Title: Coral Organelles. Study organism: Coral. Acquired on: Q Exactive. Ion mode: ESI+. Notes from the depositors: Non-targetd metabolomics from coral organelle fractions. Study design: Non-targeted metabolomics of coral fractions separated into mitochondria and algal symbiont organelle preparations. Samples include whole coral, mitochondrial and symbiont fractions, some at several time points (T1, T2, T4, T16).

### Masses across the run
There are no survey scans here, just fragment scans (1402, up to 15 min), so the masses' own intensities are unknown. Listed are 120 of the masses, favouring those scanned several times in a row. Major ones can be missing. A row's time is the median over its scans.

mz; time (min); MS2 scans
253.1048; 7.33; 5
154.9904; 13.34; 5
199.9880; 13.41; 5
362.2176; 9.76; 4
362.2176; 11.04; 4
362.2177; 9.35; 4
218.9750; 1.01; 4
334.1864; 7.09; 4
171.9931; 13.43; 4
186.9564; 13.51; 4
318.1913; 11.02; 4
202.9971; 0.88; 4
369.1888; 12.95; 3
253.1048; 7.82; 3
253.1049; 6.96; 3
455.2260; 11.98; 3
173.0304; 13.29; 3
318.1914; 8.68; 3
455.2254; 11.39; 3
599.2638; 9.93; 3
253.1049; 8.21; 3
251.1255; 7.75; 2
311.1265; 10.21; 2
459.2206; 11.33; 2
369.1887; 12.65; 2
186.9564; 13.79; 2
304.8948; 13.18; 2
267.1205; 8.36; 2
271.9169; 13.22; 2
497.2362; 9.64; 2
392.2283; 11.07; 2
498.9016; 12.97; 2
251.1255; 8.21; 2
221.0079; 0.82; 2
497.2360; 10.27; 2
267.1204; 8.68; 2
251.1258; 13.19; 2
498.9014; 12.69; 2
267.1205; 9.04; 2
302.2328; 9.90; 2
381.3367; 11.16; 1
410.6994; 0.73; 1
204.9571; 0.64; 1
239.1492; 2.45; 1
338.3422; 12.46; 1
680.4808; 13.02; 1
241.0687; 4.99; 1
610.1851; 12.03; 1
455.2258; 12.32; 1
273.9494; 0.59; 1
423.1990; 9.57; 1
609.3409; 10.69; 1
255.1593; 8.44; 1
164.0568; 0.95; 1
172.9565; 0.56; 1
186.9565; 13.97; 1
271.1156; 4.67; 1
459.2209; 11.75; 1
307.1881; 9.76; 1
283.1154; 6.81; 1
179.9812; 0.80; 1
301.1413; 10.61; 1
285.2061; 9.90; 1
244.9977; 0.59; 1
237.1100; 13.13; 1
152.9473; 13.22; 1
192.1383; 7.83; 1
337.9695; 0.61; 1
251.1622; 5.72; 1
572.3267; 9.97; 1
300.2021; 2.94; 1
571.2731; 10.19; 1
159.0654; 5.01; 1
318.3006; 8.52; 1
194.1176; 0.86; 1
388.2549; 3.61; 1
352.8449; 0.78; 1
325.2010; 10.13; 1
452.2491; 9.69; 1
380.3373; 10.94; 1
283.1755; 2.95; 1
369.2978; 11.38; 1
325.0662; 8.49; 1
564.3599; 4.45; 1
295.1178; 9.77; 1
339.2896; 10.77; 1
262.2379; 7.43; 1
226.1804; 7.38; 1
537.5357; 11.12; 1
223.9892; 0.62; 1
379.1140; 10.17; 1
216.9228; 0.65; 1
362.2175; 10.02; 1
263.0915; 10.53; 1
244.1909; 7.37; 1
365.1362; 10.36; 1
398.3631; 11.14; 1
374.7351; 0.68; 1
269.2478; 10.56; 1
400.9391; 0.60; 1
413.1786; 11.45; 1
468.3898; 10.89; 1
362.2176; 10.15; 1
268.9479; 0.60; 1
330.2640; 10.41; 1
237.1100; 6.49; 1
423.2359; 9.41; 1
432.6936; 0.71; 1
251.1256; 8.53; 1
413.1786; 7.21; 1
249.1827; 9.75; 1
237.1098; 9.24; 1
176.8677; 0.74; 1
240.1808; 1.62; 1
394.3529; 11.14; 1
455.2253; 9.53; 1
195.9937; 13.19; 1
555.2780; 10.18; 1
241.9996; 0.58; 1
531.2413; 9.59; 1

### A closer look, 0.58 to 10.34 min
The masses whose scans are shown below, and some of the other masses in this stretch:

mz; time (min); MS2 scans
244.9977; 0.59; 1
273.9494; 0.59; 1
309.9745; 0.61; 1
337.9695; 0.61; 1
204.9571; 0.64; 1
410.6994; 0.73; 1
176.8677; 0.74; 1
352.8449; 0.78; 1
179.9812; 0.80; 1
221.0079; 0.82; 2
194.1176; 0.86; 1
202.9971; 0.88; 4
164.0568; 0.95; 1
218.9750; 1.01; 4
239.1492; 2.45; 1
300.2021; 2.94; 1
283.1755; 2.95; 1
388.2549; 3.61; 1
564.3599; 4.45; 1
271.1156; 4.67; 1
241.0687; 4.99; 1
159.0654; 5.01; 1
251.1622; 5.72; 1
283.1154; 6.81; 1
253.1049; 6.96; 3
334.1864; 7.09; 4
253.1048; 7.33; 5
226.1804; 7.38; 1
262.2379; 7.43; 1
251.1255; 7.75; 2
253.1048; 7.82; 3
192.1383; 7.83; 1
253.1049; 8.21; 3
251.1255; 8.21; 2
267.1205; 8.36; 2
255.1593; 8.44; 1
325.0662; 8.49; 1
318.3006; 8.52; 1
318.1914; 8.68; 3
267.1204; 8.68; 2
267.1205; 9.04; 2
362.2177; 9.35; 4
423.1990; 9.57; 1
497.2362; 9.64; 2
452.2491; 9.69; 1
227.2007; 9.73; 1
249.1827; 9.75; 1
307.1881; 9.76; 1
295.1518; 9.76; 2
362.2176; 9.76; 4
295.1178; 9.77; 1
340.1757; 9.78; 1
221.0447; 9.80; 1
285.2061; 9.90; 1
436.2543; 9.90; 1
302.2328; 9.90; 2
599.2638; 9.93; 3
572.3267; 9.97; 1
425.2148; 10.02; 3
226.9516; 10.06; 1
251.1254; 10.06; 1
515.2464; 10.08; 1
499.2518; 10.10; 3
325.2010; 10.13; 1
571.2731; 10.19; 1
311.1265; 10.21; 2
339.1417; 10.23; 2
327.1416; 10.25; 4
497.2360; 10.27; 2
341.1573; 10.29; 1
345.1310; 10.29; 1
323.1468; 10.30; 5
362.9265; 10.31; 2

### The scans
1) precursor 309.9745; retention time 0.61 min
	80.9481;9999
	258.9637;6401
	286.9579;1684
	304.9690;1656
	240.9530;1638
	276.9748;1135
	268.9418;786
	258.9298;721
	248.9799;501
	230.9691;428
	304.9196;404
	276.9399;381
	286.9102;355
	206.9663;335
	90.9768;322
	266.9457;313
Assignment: Reads as inorganic or metal-containing ion. Confidence 0.80.

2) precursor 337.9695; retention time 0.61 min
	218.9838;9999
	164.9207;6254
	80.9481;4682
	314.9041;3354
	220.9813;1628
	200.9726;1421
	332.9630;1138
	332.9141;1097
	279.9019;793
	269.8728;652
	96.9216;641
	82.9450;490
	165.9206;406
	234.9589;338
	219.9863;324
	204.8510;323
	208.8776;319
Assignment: Reads as inorganic or metal-containing ion. Confidence 0.80.

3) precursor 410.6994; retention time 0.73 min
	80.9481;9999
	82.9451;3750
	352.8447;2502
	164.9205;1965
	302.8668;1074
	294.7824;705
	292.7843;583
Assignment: Reads as inorganic or metal-containing ion. Confidence 0.80.

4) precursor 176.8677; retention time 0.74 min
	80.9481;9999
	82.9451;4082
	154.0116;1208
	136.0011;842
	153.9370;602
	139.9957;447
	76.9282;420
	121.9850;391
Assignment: Reads as inorganic or metal-containing ion. A better scan would help confirm this. Confidence 0.78.

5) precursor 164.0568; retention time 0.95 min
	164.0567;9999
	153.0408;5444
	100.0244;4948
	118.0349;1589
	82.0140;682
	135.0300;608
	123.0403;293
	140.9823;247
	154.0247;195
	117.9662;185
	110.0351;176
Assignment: Best ion formula, uncertain: C6H6N5O+. Possibly formed in the source.

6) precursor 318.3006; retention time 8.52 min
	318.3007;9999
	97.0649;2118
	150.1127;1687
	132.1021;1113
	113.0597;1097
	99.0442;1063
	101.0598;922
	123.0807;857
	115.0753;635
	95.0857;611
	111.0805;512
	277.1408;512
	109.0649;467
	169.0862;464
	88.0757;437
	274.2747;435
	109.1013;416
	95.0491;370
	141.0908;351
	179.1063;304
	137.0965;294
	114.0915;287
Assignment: Ion C18H40NO3+, likely [M]+ of C18H40NO3; structure open. Confidence 0.87. Likely class: Organonitrogen compounds.
Structure candidates for C18H40NO3 [M]+, most likely first:
dodecyl-tris(2-hydroxyethyl)azanium, CCCCCCCCCCCC[N+](CCO)(CCO)CCO (0.49)
something else (0.51)
Assigned peaks:
88.0757 C4H10NO+
95.0491 C6H7O+
95.0857 C7H11+
97.0649 C6H9O+
99.0442 C5H7O2+
101.0598 C5H9O2+
109.0649 C7H9O+
109.1013 C8H13+
111.0805 C7H11O+
113.0597 C6H9O2+
114.0915 C6H12NO+
115.0753 C6H11O2+
132.1021 C6H14NO2+
137.0965 C9H13O+
141.0908 C8H13O2+
150.1127 C6H16NO3+
274.2747 C16H36NO2+
318.3007 C18H40NO3+ (precursor)

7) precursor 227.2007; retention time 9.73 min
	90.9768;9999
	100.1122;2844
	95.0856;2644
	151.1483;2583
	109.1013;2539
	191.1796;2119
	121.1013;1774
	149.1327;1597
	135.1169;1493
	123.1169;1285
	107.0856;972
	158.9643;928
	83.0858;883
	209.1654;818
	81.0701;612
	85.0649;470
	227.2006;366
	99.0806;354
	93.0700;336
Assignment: Ion C14H27O2+, likely [M+H]+ of C14H26O2; structure open. Confidence 0.93.
Assigned peaks:
81.0701 C6H9+
83.0858 C6H11+
85.0649 C5H9O+
95.0856 C7H11+
107.0856 C8H11+
109.1013 C8H13+
121.1013 C9H13+
123.1169 C9H15+
149.1327 C11H17+
151.1483 C11H19+
191.1796 C14H23+
227.2006 C14H27O2+ (precursor)

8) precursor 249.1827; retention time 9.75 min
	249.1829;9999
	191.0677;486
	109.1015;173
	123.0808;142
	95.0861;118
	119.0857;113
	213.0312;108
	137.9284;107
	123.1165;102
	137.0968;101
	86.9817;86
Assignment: Appears at about the same time as scan 7, and the two masses fit one molecule, C14H26O2, as [M+H]+ there and [M+Na]+ here. So this ion is probably C14H26NaO2+.

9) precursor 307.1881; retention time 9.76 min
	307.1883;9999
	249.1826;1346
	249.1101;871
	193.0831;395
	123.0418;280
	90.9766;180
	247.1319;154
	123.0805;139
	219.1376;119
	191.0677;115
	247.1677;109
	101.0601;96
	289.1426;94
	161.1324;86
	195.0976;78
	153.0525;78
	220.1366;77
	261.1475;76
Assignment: Low-mass fragments fit 101.0601 C5H9O2+. Candidate ion formulas, none certain: C16H28NaO4+, score 0.11. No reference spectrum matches.

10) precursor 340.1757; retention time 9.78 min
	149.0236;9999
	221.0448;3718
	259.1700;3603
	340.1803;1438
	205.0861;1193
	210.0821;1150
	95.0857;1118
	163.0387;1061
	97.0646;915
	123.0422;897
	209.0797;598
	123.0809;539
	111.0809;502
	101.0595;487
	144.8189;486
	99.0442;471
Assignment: Best ion formula, uncertain: C17H26NO6+. Confidence 0.51.
Assigned peaks:
95.0857 C7H11+
97.0646 C6H9O+
99.0442 C5H7O2+
101.0595 C5H9O2+
111.0809 C7H11O+
149.0236 C8H5O3+
163.0387 C9H7O3+
205.0861 C12H13O3+

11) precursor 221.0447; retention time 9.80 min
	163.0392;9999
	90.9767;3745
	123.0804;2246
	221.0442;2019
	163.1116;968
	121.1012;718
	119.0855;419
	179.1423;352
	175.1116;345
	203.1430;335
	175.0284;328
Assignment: Best ion formula, uncertain: C11H9O5+. Confidence 0.66.
Assigned peaks:
163.0392 C9H7O3+
221.0442 C11H9O5+ (precursor)

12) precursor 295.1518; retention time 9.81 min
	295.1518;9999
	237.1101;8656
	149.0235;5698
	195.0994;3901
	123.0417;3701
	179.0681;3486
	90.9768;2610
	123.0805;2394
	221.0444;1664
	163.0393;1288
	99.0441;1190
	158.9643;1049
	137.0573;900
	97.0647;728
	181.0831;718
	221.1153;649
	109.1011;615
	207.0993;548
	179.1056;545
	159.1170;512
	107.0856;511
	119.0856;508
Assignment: Best ion formula, uncertain: C14H24NaO5+. Confidence 0.54.
Assigned peaks:
97.0647 C6H9O+
99.0441 C5H7O2+
107.0856 C8H11+
109.1011 C8H13+
119.0856 C9H11+
159.1170 C12H15+
181.0831 C8H14NaO3+
195.0994 C9H16NaO3+
207.0993 C10H16NaO3+
221.1153 C11H18NaO3+
295.1518 C14H24NaO5+ (precursor)

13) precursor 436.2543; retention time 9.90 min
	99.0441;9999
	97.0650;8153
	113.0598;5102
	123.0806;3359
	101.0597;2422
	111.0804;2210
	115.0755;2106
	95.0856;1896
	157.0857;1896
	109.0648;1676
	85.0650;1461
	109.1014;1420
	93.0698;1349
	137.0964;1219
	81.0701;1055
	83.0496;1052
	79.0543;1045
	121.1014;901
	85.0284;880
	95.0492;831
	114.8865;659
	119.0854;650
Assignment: Ion C20H38NO9+, likely [M+NH4]+ of C20H34O9; structure open. Confidence 0.86.
Assigned peaks:
79.0543 C6H7+
81.0701 C6H9+
83.0496 C5H7O+
85.0284 C4H5O2+
85.0650 C5H9O+
93.0698 C7H9+
95.0492 C6H7O+
95.0856 C7H11+
97.0650 C6H9O+
99.0441 C5H7O2+
101.0597 C5H9O2+
109.0648 C7H9O+
109.1014 C8H13+
111.0804 C7H11O+
113.0598 C6H9O2+
115.0755 C6H11O2+
119.0854 C9H11+
121.1014 C9H13+
137.0964 C9H13O+
157.0857 C8H13O3+

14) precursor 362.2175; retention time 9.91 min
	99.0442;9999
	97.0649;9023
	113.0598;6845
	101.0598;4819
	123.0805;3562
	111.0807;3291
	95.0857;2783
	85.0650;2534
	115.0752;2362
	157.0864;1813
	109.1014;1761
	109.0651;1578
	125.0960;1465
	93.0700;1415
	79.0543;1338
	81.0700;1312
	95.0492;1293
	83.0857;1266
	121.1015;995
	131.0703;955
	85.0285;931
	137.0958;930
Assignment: Ion C17H32NO7+, likely [M+NH4]+ of C17H28O7; structure open. Confidence 0.76.
Assigned peaks:
79.0543 C6H7+
81.0700 C6H9+
83.0857 C6H11+
85.0285 C4H5O2+
85.0650 C5H9O+
93.0700 C7H9+
95.0492 C6H7O+
95.0857 C7H11+
97.0649 C6H9O+
99.0442 C5H7O2+
101.0598 C5H9O2+
109.0651 C7H9O+
109.1014 C8H13+
111.0807 C7H11O+
113.0598 C6H9O2+
115.0752 C6H11O2+
121.1015 C9H13+
125.0960 C8H13O+
131.0703 C6H11O3+
137.0958 C9H13O+
157.0864 C8H13O3+

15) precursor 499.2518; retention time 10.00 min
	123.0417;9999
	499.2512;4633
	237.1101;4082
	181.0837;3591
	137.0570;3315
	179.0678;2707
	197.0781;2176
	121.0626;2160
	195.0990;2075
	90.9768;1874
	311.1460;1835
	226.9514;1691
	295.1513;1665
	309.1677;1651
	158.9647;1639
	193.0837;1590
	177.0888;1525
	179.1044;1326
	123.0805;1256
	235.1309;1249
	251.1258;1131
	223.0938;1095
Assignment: Best ion formula, uncertain: C23H40NaO10+. Confidence 0.75.
Assigned peaks:
121.0626 C6H10NaO+
177.0888 C9H14NaO2+
179.1044 C9H16NaO2+
181.0837 C8H14NaO3+
195.0990 C9H16NaO3+
197.0781 C8H14NaO4+
223.0938 C10H16NaO4+
235.1309 C12H20NaO3+
251.1258 C12H20NaO4+
295.1513 C14H24NaO5+
309.1677 C15H26NaO5+
311.1460 C14H24NaO6+
499.2512 C23H40NaO10+ (precursor)

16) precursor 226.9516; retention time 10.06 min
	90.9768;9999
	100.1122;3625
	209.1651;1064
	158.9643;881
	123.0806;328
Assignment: Reads as salt cluster ion. Confidence 0.97.

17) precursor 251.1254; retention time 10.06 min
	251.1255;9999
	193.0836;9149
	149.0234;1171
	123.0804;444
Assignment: Ion C12H20NaO4+, likely [M+Na]+ of C12H20O4; structure open. Confidence 0.72.

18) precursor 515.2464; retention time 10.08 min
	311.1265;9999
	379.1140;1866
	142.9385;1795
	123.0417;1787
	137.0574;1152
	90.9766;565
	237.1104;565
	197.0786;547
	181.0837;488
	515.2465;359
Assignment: Best ion formula, uncertain: C23H40NaO11+. A better scan would help confirm this. Much of the strong signal is not assigned to this ion.

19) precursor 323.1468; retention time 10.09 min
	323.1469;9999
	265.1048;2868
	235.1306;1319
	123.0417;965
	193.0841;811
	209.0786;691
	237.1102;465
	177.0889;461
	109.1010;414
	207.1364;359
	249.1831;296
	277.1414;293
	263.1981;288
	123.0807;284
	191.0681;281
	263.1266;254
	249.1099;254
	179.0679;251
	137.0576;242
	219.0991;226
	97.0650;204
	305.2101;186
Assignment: Ion C15H24NaO6+, likely [M+Na]+ of C15H24O6; structure open. Confidence 0.86.
Assigned peaks:
97.0650 C6H9O+
109.1010 C8H13+
177.0889 C9H14NaO2+
191.0681 C9H12NaO3+
207.1364 C11H20NaO2+
209.0786 C9H14NaO4+
219.0991 C11H16NaO3+
235.1306 C12H20NaO3+
249.1099 C12H18NaO4+
263.1266 C13H20NaO4+
265.1048 C12H18NaO5+
277.1414 C14H22NaO4+
323.1469 C15H24NaO6+ (precursor)

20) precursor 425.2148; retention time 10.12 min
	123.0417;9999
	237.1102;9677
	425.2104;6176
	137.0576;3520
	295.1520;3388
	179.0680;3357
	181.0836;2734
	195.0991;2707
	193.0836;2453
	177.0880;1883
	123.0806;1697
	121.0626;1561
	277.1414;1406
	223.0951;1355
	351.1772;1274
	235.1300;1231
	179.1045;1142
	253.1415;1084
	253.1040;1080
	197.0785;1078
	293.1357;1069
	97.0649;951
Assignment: Low-mass fragments fit 97.0649 C6H9O+. Candidate ion formulas, none certain: C20H34NaO8+, score 0.31. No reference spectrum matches.

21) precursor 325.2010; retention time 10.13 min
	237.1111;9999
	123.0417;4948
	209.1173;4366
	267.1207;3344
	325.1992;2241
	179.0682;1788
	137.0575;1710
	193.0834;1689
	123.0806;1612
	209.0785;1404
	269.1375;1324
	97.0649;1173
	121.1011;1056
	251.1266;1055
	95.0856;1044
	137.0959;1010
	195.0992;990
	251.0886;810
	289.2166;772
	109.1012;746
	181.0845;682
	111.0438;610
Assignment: Best ion formula, uncertain: C18H29O5+. A better scan would help confirm this.

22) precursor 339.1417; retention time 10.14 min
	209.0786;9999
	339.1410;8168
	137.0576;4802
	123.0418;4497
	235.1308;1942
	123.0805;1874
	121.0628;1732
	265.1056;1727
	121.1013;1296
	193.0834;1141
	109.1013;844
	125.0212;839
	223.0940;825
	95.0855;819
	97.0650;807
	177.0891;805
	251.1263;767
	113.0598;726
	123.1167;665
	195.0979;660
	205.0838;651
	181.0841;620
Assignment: Ion C15H24NaO7+, likely [M+Na]+ of C15H24O7; structure open. Confidence 0.88.
Assigned peaks:
95.0855 C7H11+
97.0650 C6H9O+
109.1013 C8H13+
113.0598 C6H9O2+
121.0628 C6H10NaO+
121.1013 C9H13+
123.1167 C9H15+
125.0212 C4H6NaO3+
177.0891 C9H14NaO2+
181.0841 C8H14NaO3+
205.0838 C10H14NaO3+
209.0786 C9H14NaO4+
223.0940 C10H16NaO4+
235.1308 C12H20NaO3+
251.1263 C12H20NaO4+
265.1056 C12H18NaO5+
339.1410 C15H24NaO7+ (precursor)

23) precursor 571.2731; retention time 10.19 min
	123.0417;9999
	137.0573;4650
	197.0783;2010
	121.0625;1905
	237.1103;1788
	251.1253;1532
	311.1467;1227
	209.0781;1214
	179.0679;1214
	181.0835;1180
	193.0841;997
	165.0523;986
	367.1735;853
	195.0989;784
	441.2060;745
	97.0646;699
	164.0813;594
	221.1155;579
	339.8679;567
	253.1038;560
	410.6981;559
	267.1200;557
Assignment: Ion C26H44NaO12+, likely [M+Na]+ of C26H44O12; structure open. Confidence 0.76.
Assigned peaks:
97.0646 C6H9O+
121.0625 C6H10NaO+
165.0523 C7H10NaO3+
181.0835 C8H14NaO3+
195.0989 C9H16NaO3+
197.0783 C8H14NaO4+
209.0781 C9H14NaO4+
221.1155 C11H18NaO3+
251.1253 C12H20NaO4+
253.1038 C11H18NaO5+
267.1200 C12H20NaO5+
311.1467 C14H24NaO6+
367.1735 C17H28NaO7+

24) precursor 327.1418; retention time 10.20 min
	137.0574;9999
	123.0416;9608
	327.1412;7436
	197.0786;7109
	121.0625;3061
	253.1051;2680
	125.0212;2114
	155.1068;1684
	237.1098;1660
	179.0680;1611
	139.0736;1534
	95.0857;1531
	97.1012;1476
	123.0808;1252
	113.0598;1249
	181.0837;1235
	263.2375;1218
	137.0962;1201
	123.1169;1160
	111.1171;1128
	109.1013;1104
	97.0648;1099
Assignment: Ion C14H24NaO7+, likely [M+Na]+ of C14H24O7; structure open. Confidence 0.83.
Assigned peaks:
95.0857 C7H11+
97.0648 C6H9O+
97.1012 C7H13+
109.1013 C8H13+
111.1171 C8H15+
113.0598 C6H9O2+
121.0625 C6H10NaO+
123.1169 C9H15+
125.0212 C4H6NaO3+
137.0962 C9H13O+
139.0736 C6H12NaO2+
155.1068 C9H15O2+
181.0837 C8H14NaO3+
197.0786 C8H14NaO4+
253.1051 C11H18NaO5+
327.1412 C14H24NaO7+ (precursor)

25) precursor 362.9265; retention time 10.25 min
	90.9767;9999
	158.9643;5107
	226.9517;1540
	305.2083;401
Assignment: Reads as salt cluster ion. Confidence 0.94.

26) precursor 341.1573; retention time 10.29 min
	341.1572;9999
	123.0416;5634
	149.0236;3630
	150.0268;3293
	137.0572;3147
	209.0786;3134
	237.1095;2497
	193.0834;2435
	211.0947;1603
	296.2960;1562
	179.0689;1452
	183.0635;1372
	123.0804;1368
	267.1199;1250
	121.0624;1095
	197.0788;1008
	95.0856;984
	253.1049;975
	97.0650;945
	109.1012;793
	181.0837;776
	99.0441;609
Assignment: Best ion formula, uncertain: C15H26NaO7+. Confidence 0.72.
Assigned peaks:
95.0856 C7H11+
97.0650 C6H9O+
99.0441 C5H7O2+
109.1012 C8H13+
121.0624 C6H10NaO+
149.0236 C8H5O3+
181.0837 C8H14NaO3+
183.0635 C7H12NaO4+
197.0788 C8H14NaO4+
209.0786 C9H14NaO4+
211.0947 C9H16NaO4+
253.1049 C11H18NaO5+
267.1199 C12H20NaO5+
341.1572 C15H26NaO7+ (precursor)

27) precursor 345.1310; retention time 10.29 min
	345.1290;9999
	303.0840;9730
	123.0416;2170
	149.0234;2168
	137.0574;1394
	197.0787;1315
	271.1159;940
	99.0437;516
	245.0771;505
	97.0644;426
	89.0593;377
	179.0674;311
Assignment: Losses from the precursor: C3H6 to 303.0840. Candidate ion formulas, none certain: C17H20F3O4+, score 0.35. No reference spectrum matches.

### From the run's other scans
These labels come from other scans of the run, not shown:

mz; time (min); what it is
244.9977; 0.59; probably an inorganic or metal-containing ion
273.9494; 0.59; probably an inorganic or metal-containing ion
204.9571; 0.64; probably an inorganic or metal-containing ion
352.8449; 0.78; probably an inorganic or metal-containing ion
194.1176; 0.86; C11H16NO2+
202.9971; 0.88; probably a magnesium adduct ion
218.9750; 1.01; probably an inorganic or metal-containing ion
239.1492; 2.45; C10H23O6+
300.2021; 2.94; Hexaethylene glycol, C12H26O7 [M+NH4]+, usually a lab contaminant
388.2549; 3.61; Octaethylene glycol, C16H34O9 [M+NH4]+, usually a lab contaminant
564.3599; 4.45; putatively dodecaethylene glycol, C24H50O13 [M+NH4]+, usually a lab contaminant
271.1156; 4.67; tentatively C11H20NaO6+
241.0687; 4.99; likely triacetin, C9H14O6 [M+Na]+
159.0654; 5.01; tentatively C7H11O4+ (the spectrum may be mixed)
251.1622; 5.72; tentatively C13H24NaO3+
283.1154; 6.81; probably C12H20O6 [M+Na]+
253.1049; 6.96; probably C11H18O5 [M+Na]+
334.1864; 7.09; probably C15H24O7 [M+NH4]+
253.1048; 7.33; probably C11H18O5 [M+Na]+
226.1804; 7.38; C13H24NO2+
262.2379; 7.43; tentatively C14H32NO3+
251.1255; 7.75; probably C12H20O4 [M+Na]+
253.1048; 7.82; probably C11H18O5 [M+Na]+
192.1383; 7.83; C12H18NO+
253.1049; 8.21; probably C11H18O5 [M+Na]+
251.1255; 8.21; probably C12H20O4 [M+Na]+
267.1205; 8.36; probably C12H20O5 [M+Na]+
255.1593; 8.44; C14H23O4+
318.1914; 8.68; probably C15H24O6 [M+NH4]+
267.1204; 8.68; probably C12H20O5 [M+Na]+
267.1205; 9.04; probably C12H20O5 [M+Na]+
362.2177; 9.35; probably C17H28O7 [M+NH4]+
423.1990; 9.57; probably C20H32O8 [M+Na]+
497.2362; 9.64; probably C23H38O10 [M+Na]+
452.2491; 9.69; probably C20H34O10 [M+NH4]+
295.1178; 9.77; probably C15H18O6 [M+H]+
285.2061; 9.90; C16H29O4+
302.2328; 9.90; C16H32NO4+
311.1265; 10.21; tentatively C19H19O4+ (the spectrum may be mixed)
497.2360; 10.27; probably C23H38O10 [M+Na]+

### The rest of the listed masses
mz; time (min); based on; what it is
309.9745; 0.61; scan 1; probably an inorganic or metal-containing ion
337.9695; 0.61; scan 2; probably an inorganic or metal-containing ion
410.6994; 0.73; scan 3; probably an inorganic or metal-containing ion
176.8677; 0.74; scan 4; probably an inorganic or metal-containing ion
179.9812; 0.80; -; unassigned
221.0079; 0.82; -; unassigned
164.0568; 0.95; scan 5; tentatively C6H6N5O+
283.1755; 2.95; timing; probably [M+H]+ of the molecule that gives 300.2021 (Hexaethylene glycol), usually a lab contaminant
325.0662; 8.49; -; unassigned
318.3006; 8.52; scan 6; probably C18H40NO3 [M]+
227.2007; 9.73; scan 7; probably C14H26O2 [M+H]+
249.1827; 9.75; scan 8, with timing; probably [M+Na]+ of the molecule that gives 227.2007 (C14H26O2)
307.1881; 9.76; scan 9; unassigned
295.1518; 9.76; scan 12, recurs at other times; tentatively C14H24NaO5+ (perhaps background, or a peak's tail)
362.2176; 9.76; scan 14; probably C17H28O7 [M+NH4]+
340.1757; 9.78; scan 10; tentatively C17H26NO6+
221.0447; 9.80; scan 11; tentatively C11H9O5+
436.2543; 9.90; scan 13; probably C20H34O9 [M+NH4]+
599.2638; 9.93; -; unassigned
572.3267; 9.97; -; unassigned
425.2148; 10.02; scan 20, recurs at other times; unassigned (perhaps background, or a peak's tail)
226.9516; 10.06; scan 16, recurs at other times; probably a salt cluster ion (perhaps background, or a peak's tail)
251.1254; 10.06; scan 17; probably C12H20O4 [M+Na]+
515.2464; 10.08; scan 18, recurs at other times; tentatively C23H40NaO11+ (the spectrum may be mixed) (perhaps background, or a peak's tail)
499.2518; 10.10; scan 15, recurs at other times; tentatively C23H40NaO10+ (perhaps background, or a peak's tail)
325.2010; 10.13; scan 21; tentatively C18H29O5+
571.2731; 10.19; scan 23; probably C26H44O12 [M+Na]+
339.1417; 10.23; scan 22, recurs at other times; probably C15H24O7 [M+Na]+ (perhaps background, or a peak's tail)
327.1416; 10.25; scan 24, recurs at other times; probably C14H24O7 [M+Na]+ (perhaps background, or a peak's tail)
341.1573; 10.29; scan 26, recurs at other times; tentatively C15H26NaO7+ (perhaps background, or a peak's tail)
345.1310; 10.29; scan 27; unassigned
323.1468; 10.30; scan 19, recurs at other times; probably C15H24O6 [M+Na]+ (perhaps background, or a peak's tail)
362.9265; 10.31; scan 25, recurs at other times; probably a salt cluster ion (perhaps background, or a peak's tail)

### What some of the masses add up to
- At 2.94 min, 2 masses probably come from one molecule, Hexaethylene glycol (C12H26O7), usually a lab contaminant: 300.2021 [M+NH4]+ and 283.1755 [M+H]+.
- At 9.73 min, 2 masses probably come from one molecule, C14H26O2: 227.2007 [M+H]+ and 249.1827 [M+Na]+.